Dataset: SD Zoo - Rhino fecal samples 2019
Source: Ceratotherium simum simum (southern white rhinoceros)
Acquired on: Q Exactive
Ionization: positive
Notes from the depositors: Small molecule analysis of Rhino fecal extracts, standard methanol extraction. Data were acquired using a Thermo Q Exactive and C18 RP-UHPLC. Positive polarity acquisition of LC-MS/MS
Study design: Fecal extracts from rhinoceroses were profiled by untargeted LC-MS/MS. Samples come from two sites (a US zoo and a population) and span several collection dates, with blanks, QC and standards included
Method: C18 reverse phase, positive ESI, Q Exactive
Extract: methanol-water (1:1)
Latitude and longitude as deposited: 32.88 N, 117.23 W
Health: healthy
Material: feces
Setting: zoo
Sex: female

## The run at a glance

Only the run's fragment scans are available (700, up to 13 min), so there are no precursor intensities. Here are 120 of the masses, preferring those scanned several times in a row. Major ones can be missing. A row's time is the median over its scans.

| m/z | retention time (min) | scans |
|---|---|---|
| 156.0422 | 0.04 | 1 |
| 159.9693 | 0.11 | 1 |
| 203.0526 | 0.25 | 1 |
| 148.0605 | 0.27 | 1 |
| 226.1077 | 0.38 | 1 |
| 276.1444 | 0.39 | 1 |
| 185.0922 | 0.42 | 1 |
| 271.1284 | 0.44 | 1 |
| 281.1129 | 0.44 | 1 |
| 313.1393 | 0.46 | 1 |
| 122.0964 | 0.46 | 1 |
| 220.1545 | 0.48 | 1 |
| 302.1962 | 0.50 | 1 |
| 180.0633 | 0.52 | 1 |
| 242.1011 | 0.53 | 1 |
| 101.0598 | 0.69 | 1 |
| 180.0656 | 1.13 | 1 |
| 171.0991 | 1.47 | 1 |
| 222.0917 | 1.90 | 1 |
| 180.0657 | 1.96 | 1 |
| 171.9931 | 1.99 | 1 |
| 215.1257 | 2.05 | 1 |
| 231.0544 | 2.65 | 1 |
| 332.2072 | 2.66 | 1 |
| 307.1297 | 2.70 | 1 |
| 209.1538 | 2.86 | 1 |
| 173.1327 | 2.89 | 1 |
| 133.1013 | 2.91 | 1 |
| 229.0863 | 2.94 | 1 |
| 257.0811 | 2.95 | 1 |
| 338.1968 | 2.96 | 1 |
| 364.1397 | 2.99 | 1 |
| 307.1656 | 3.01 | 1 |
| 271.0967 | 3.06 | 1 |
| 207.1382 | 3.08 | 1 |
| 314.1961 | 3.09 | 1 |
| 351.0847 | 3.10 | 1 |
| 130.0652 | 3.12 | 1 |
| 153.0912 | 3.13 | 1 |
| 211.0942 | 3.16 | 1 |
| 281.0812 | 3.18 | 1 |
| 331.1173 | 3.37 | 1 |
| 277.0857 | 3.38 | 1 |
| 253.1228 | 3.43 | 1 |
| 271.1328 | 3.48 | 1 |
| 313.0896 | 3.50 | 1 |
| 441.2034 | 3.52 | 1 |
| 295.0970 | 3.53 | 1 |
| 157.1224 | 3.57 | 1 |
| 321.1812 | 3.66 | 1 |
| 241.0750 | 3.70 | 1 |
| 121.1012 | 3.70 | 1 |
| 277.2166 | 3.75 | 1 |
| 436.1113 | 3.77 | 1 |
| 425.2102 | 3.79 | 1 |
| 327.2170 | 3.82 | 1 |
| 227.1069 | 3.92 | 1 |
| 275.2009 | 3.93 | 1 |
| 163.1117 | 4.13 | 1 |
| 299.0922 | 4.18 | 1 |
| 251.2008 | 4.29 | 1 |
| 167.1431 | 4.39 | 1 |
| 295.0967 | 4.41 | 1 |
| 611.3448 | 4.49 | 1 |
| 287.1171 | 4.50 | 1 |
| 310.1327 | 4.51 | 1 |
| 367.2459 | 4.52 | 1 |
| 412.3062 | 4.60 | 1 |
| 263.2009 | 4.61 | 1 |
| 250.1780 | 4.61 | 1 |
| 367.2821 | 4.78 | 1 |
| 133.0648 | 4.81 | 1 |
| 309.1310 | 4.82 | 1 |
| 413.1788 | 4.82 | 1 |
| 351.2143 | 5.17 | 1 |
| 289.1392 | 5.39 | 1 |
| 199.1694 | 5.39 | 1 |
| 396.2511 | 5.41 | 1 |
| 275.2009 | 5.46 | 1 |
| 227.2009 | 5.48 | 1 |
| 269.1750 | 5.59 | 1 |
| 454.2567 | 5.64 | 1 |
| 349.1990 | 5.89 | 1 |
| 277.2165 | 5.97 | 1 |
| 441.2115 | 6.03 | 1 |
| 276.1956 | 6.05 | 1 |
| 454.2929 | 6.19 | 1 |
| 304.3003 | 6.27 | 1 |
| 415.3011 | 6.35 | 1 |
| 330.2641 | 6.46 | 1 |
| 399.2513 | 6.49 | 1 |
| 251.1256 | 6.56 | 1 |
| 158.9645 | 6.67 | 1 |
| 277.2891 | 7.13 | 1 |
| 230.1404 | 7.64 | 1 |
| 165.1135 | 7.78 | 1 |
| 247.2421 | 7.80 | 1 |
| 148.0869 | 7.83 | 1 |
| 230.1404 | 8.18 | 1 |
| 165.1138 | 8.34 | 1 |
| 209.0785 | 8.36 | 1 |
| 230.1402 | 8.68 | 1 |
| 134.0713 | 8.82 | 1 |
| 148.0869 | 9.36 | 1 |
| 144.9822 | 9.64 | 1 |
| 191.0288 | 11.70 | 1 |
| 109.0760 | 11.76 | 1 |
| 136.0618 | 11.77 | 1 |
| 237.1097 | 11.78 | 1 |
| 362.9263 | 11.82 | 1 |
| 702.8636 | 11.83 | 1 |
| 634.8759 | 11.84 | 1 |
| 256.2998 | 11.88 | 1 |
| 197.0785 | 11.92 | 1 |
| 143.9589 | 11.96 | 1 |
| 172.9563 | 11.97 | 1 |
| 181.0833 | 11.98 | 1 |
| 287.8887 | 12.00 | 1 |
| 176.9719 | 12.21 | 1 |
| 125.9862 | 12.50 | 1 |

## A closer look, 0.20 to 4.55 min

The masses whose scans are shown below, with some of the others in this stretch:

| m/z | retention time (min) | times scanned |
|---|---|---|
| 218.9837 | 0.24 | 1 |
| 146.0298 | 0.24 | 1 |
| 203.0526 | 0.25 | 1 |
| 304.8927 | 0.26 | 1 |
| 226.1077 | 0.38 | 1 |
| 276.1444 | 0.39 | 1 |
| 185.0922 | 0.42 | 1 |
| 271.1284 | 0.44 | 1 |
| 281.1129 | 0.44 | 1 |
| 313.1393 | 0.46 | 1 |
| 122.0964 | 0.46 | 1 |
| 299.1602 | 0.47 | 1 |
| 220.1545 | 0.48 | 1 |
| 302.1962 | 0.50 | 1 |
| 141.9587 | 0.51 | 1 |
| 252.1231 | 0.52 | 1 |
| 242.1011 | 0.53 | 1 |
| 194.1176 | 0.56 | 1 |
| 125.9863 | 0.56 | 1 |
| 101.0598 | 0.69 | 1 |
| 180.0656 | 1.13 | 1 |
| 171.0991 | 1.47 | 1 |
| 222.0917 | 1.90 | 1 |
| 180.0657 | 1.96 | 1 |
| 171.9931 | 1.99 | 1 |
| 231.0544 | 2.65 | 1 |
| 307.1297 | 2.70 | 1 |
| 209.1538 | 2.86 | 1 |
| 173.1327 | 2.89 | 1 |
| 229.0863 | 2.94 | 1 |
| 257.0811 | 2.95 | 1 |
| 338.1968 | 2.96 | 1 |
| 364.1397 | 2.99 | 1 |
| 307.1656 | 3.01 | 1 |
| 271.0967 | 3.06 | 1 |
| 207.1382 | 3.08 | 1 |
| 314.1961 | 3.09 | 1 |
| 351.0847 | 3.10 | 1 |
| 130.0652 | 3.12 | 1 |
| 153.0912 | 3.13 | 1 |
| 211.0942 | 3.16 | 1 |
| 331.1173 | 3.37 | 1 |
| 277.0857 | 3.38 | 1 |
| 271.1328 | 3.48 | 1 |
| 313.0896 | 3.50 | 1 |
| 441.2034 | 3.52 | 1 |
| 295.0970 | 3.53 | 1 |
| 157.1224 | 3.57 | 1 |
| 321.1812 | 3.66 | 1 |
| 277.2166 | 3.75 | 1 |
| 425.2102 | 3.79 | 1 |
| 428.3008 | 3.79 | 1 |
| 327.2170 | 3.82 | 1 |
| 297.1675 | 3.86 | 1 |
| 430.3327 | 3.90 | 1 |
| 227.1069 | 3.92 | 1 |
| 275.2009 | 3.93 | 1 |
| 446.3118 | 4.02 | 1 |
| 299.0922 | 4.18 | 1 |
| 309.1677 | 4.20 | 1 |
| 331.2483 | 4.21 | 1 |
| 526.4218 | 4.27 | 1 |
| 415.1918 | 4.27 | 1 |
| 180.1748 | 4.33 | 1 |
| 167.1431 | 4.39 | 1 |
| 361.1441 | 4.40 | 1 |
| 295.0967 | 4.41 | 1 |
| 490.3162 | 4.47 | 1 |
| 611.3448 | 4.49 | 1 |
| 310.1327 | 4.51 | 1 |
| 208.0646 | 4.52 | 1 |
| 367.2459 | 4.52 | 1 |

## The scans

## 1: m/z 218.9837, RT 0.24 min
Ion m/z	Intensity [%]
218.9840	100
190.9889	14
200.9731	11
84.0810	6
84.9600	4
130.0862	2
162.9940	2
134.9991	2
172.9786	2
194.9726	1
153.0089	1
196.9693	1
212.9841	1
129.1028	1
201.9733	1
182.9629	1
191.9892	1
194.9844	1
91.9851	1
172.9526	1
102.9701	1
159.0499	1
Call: Tentative composition C7H4N2NaO3S+. This spectrum alone may not be enough to confirm it. (p = 0.69).
Peak assignments:
  134.9991 = C4H4N2NaS+ (C3O3 lost)
  162.9940 = C5H4N2NaOS+ (C2O2 lost)
  190.9889 = C6H4N2NaO2S+ (CO lost)
  218.9840 = C7H4N2NaO3S+ (precursor)

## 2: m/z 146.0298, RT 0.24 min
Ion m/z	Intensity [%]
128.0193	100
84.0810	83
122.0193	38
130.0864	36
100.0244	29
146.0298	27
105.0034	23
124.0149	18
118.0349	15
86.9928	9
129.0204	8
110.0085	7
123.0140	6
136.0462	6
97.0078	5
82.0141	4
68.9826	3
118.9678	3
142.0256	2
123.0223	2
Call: Likely magnesium adduct ion: MgC3H8NO4+. (p = 0.67)

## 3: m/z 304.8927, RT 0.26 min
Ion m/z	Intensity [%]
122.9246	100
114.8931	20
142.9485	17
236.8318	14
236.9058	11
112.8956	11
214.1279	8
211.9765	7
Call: Likely inorganic or metal-containing ion. (p = 0.80)

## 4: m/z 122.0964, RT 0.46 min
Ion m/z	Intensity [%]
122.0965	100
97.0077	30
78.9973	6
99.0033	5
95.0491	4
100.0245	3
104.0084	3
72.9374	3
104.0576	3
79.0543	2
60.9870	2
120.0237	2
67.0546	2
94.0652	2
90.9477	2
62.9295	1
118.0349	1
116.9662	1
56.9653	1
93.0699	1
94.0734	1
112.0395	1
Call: Tentative composition C8H12N+. This scan alone may not settle the call.

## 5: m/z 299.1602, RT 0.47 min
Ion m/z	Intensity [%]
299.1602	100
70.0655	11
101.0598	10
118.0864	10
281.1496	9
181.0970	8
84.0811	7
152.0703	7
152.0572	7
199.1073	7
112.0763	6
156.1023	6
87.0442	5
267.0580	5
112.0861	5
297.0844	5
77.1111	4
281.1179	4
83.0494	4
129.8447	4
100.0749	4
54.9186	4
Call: Composition C14H23N2O5+; not identified further. This scan alone may not settle the call. (p = 0.94).
Peak assignments:
  70.0655 = C4H8N+
  83.0494 = C5H7O+
  84.0811 = C5H10N+
  87.0442 = C4H7O2+
  100.0749 = C5H10NO+ (C9H13NO4 lost)
  101.0598 = C5H9O2+ (C9H14N2O3 lost)
  112.0763 = C6H10NO+ (C8H13NO4 lost)
  118.0864 = C5H12NO2+ (C9H11NO3 lost)
  152.0572 = C7H8N2O2+•
  152.0703 = C8H10NO2+ (C6H13NO3 lost)
  156.1023 = C8H14NO2+ (C6H9NO3 lost)
  181.0970 = C9H13N2O2+ (C5H10O3 lost)
  199.1073 = C9H15N2O3+ (C5H8O2 lost)
  281.1496 = C14H21N2O4+ (H2O lost)
  299.1602 = C14H23N2O5+ (precursor)

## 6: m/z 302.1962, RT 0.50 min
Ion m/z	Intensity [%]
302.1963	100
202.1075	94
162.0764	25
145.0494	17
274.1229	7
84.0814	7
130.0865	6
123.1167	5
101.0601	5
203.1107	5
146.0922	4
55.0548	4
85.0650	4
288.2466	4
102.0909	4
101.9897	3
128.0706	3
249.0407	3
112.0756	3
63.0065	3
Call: [M+H]+ of C15H27NO5, probably CC1(C)CC(O)CC(C)(C)N1CCOC(=O)CCC(=O)O. (p = 0.71).
Peak assignments:
  55.0548 = C4H7+
  84.0814 = C5H10N+ tetrahydropyridinium (piperidine type)
  101.0601 = C5H9O2+
  123.1167 = C9H15+ (C6H13NO5 lost)
  130.0865 = C6H12NO2+ (C9H16O3 lost)
  145.0494 = C6H9O4+ (piece *CCOC(=O)CCC(=O)O)
  162.0764 = C6H12NO4+ (C9H16O lost)
  202.1075 = C9H16NO4+ (C6H12O lost)
  302.1963 = C15H28NO5+ (precursor)
Ranked candidates for C15H27NO5 [M+H]+:
  CC1(C)CC(O)CC(C)(C)N1CCOC(=O)CCC(=O)O (0.71)
  something else (0.29)

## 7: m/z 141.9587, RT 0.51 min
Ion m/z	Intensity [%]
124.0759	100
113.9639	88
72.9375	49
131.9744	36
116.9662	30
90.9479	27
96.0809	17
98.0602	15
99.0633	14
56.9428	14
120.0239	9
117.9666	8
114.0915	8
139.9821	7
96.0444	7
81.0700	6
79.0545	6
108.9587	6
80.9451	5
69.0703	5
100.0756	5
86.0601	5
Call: Likely iron adduct ion: FeC3H4NO2+. (p = 0.90)

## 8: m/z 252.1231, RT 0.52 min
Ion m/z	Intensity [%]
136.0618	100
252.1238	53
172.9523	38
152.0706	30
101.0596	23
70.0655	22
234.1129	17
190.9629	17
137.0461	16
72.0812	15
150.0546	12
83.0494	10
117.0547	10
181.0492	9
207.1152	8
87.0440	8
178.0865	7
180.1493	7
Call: Composition C13H18NO4+; not identified further. This scan alone may not settle the call.

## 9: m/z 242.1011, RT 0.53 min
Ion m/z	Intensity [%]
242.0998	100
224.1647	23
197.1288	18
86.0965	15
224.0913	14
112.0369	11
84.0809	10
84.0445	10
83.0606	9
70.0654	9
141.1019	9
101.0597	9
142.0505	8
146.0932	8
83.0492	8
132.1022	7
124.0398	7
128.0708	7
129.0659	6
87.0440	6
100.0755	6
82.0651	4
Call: Composition C9H17NNaO5+; not identified further. (p = 0.96).
Peak assignments:
  70.0654 = C4H8N+ (C5H9NaO5 lost)
  82.0651 = C5H8N+ (C4H9NaO5 lost)
  83.0492 = C5H7O+ (C4H10NNaO4 lost)
  84.0445 = C4H6NO+ (C5H11NaO4 lost)
  84.0809 = C5H10N+ (C4H7NaO5 lost)
  86.0965 = C5H12N+ (C4H5NaO5 lost)
  87.0440 = C4H7O2+ (C5H10NNaO3 lost)
  100.0755 = C5H10NO+ (C4H7NaO4 lost)
  101.0597 = C5H9O2+ (C4H8NNaO3 lost)
  112.0369 = C3H7NNaO2+ (C6H10O3 lost)
  124.0398 = C6H6NO2+
  128.0708 = C6H10NO2+ (C3H7NaO3 lost)
  132.1022 = C6H14NO2+ (C3H3NaO3 lost)
  142.0505 = C6H8NO3+
  242.0998 = C9H17NNaO5+ (precursor)

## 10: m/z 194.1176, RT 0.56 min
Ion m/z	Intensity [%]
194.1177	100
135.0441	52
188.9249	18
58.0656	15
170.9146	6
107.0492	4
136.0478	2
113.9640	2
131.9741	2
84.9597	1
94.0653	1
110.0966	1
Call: Tentatively (4-carboxyphenyl)methyl-trimethylazanium, C[N+](C)(C)Cc1ccc(C(=O)O)cc1 (C11H16NO2, [M]+). (p = 0.67). Likely class: Benzene and substituted derivatives.
Peak assignments:
  58.0656 = C3H8N+ (C8H8O2 lost)
  107.0492 = C7H7O+ (C4H9NO lost)
  135.0441 = C8H7O2+ (C3H9N lost)
  194.1177 = C11H16NO2+ (precursor)
Ranked candidates for C11H16NO2 [M]+:
  (4-carboxyphenyl)methyl-trimethylazanium, C[N+](C)(C)Cc1ccc(C(=O)O)cc1 (0.67)
  (3-carboxyphenyl)methyl-trimethylazanium, C[N+](C)(C)Cc1cccc(C(=O)O)c1 (0.03)
  something else (0.30)

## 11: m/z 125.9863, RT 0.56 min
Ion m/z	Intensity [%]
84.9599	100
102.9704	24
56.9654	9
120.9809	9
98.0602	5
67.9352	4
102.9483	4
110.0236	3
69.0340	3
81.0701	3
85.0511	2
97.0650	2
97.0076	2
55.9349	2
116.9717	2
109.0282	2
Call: Likely calcium adduct ion: CaC3H4NO2+. (p = 0.65)

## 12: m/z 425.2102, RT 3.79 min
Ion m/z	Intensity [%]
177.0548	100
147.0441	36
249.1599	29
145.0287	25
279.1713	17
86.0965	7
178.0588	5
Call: Tentative formulas, best first: C21H33N2O5S+, score 0.28. Low-mass fragments fit 86.0965 C5H12N+.

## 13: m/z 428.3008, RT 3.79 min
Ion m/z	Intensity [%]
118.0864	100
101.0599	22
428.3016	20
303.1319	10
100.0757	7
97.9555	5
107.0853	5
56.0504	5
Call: Tentative composition C23H42NO6+. This scan alone may not settle the call. (p = 0.80).
Peak assignments:
  56.0504 = C3H6N+
  100.0757 = C5H10NO+
  101.0599 = C5H9O2+
  107.0853 = C8H11+
  118.0864 = C5H12NO2+
  428.3016 = C23H42NO6+ (precursor)

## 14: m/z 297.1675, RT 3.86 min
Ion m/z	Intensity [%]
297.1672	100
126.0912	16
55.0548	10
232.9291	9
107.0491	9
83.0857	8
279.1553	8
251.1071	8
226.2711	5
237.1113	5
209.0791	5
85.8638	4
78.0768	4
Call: Tentative composition C14H26NaO5+. Another ion of the same compound would help confirm this.

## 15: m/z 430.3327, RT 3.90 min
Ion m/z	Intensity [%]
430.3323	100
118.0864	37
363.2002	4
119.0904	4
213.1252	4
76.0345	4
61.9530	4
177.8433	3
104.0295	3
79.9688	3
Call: Composition C27H44NO3+; not identified further. This scan alone may not settle the call. (p = 0.93).
Peak assignments:
  118.0864 = C5H12NO2+
  430.3323 = C27H44NO3+ (precursor)

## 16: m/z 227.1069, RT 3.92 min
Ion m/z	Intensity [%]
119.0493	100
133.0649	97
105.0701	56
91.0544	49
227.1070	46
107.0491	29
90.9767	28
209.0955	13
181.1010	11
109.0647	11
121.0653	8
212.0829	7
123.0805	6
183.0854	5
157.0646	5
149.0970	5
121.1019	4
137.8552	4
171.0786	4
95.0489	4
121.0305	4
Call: C15H15O2+; most likely C15H14O2 as [M+H]+. No structure assigned. (p = 0.86). Likely class: Stilbenes.
Peak assignments:
  91.0544 = C7H7+ (C8H8O2 lost)
  95.0489 = C6H7O+ (C9H8O lost)
  105.0701 = C8H9+ (C7H6O2 lost)
  107.0491 = C7H7O+ (C8H8O lost)
  109.0647 = C7H9O+ (C8H6O lost)
  119.0493 = C8H7O+ (C7H8O lost)
  121.0653 = C8H9O+ (C7H6O lost)
  123.0805 = C8H11O+ (C7H4O lost)
  133.0649 = C9H9O+ (C6H6O lost)
  157.0646 = C11H9O+ (C4H6O lost)
  181.1010 = C14H13+ (CH2O2 lost)
  209.0955 = C15H13O+ (H2O lost)
  227.1070 = C15H15O2+ (precursor)

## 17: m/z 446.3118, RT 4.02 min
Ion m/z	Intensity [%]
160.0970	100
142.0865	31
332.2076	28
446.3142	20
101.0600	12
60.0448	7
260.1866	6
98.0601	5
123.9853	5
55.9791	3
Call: Tentative composition C23H44NO7+. (p = 0.50).
Peak assignments:
  60.0448 = C2H6NO+
  98.0601 = C5H8NO+
  101.0600 = C5H9O2+
  142.0865 = C7H12NO2+
  160.0970 = C7H14NO3+
  260.1866 = C13H26NO4+ (C10H18O3 lost)
  332.2076 = C16H30NO6+ (C7H14O lost)
  446.3142 = C23H44NO7+ (precursor)
Ranked candidates for C23H43NO7 [M+H]+:
  CCC1CCC(C)C(OC2C(C)CC(C)C(OC3OCC(C)(O)C(NC)C3O)C2O)O1 (0.19)
  something else (0.81)

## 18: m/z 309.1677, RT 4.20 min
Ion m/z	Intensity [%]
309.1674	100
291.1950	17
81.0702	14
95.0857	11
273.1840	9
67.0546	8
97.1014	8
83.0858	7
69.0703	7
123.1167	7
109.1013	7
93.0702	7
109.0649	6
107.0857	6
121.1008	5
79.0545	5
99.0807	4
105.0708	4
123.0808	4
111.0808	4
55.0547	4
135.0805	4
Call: Tentative composition C15H26NaO5+. This scan alone may not settle the call. (p = 0.73).
Peak assignments:
  55.0547 = C4H7+
  67.0546 = C5H7+
  69.0703 = C5H9+
  79.0545 = C6H7+
  81.0702 = C6H9+
  83.0858 = C6H11+
  93.0702 = C7H9+
  95.0857 = C7H11+
  97.1014 = C7H13+
  99.0807 = C6H11O+
  105.0708 = C8H9+
  107.0857 = C8H11+
  109.0649 = C7H9O+
  109.1013 = C8H13+
  111.0808 = C7H11O+ (C8H15NaO4 lost)
  121.1008 = C9H13+ (C6H13NaO5 lost)
  123.0808 = C8H11O+ (C7H15NaO4 lost)
  123.1167 = C9H15+ (C6H11NaO5 lost)
  135.0805 = C9H11O+
  309.1674 = C15H26NaO5+ (precursor)

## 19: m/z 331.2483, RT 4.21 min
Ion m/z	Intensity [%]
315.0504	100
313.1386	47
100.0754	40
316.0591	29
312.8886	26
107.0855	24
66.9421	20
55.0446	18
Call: Tentative composition C18H35O5+. Another ion of the same compound would help confirm this.

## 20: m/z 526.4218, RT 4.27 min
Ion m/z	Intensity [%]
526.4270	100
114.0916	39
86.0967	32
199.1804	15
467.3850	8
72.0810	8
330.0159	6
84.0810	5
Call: Tentative formulas, best first: C29H56N3O5+, score 0.77. If right, neutral C29H55N3O5, [M+H]+. Under C29H56N3O5+: assigned ions: 467.3850 C27H51N2O4+, 199.1804 C11H23N2O+, 114.0916 C6H12NO+, 86.0967 C5H12N+, 84.0810 C5H10N+, 72.0810 C4H10N+.

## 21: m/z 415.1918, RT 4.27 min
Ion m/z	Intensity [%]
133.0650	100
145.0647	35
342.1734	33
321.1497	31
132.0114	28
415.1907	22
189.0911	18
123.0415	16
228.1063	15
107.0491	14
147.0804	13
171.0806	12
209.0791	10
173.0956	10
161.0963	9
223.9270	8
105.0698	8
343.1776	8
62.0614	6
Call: Low-mass fragments fit 145.0647 C10H9O+, 107.0491 C7H7O+, 105.0698 C8H9+.

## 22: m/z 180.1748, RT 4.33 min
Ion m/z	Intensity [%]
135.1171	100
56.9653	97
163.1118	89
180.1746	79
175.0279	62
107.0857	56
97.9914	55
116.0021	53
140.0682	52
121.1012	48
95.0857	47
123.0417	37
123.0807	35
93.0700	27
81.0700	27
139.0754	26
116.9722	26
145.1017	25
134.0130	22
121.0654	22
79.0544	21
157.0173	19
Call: Composition C12H22N+; not identified further. May be an in-source fragment. Much of the strong signal is not assigned to this ion.

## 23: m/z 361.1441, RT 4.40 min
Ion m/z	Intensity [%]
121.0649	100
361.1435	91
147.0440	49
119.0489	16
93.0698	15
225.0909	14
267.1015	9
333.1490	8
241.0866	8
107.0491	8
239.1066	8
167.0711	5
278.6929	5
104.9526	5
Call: Tentative formulas, best first: C23H21O4+, score 0.84. Under C23H21O4+: assigned product ions: 333.1490 C22H21O3+, 267.1015 C17H15O3+, 241.0866 C15H13O3+, 239.1066 C16H15O2+, 225.0909 C15H13O2+, 167.0711 C9H11O3+, 147.0440 C9H7O2+, 121.0649 C8H9O+, 119.0489 C8H7O+, 107.0491 C7H7O+, 93.0698 C7H9+.

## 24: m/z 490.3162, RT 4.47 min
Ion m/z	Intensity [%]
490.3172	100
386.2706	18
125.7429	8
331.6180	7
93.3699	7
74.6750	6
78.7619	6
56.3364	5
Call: Tentative composition C28H44NO6+. This scan alone may not settle the call.

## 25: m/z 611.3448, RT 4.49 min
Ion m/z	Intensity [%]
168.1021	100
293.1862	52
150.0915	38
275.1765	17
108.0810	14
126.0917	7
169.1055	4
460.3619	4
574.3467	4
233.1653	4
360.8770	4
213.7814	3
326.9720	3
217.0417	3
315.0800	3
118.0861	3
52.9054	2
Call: C33H47N4O7+; most likely C33H46N4O7 as [M+H]+. No structure assigned. (p = 0.79). Likely class: Tetrapyrroles and derivatives. This scan alone may not settle the call.
Peak assignments:
  108.0810 = C7H10N+
  126.0917 = C7H12NO+
  150.0915 = C9H12NO+
  168.1021 = C9H14NO2+
  275.1765 = C16H23N2O2+
  293.1862 = C16H25N2O3+

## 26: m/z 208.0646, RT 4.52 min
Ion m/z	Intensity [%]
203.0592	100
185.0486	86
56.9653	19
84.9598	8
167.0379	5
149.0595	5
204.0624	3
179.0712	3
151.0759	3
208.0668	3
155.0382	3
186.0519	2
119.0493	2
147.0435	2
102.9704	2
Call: Likely calcium adduct ion: CaC9H14NO2+. (p = 0.76)

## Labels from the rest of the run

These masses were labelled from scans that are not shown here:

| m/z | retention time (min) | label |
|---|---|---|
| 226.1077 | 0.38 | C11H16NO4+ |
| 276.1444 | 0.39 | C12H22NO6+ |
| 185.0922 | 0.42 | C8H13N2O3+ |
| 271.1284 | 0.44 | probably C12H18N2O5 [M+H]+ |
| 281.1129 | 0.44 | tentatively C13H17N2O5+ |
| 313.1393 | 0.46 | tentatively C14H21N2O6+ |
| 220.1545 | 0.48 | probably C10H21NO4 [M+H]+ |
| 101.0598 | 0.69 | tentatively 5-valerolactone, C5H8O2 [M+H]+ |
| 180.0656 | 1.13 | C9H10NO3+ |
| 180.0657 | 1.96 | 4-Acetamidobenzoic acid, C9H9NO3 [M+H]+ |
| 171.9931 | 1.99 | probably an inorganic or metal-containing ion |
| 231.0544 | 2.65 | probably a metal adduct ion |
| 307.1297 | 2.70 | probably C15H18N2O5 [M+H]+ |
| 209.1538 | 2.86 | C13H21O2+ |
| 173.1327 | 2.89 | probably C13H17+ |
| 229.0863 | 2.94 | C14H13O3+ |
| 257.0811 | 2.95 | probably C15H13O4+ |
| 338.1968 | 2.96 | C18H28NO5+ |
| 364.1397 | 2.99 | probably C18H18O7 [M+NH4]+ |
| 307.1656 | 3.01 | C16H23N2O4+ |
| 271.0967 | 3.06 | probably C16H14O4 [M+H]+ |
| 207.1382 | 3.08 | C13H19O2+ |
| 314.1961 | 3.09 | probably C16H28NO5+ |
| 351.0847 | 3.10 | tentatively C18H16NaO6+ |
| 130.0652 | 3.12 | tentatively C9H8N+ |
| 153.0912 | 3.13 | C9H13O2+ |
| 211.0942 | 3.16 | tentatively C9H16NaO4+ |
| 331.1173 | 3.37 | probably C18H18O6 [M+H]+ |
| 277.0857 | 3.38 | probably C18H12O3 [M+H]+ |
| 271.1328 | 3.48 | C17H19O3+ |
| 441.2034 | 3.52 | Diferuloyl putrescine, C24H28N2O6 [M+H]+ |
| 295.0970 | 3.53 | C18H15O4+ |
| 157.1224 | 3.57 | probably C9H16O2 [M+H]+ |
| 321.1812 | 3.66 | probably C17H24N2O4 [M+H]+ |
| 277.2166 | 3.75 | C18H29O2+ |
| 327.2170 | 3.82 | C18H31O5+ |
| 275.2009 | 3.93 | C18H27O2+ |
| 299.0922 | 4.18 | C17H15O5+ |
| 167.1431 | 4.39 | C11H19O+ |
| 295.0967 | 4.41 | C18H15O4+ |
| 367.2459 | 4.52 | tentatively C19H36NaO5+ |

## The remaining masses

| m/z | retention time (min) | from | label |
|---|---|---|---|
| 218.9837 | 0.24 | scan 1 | tentatively C7H4N2NaO3S+ |
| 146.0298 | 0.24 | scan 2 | probably a magnesium adduct ion |
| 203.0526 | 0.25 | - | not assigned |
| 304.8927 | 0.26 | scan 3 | probably an inorganic or metal-containing ion |
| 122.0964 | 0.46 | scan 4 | tentatively C8H12N+ |
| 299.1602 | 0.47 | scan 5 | probably C14H23N2O5+ |
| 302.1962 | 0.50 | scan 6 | likely CC1(C)CC(O)CC(C)(C)N1CCOC(=O)CCC(=O)O, C15H27NO5 [M+H]+, usually a lab contaminant |
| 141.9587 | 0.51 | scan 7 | probably an iron adduct ion |
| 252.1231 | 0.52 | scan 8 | probably C13H18NO4+ |
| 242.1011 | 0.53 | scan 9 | C9H17NNaO5+ |
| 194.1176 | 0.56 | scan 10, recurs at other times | tentatively (4-carboxyphenyl)methyl-trimethylazanium, C11H16NO2 [M]+, usually a lab contaminant (perhaps background, or a peak's tail) |
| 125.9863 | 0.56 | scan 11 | probably a calcium adduct ion |
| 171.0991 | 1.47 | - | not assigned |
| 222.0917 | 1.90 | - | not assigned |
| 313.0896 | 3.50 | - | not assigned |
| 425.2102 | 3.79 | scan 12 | not assigned |
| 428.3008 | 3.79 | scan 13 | tentatively C23H42NO6+ |
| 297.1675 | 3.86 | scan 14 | tentatively C14H26NaO5+ |
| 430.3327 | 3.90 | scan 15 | probably C27H44NO3+ |
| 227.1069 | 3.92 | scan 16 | probably C15H14O2 [M+H]+ |
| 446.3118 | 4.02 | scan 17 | tentatively C23H44NO7+ |
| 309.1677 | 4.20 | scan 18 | tentatively C15H26NaO5+ |
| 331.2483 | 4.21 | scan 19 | tentatively C18H35O5+ |
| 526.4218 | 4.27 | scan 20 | not assigned |
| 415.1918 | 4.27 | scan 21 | not assigned |
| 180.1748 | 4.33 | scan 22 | probably C12H22N+ (the spectrum may be mixed) |
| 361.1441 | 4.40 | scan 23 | not assigned |
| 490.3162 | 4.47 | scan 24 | tentatively C28H44NO6+ |
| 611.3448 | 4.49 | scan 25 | probably C33H46N4O7 [M+H]+ |
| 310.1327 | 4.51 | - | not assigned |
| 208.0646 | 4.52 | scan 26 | probably a calcium adduct ion |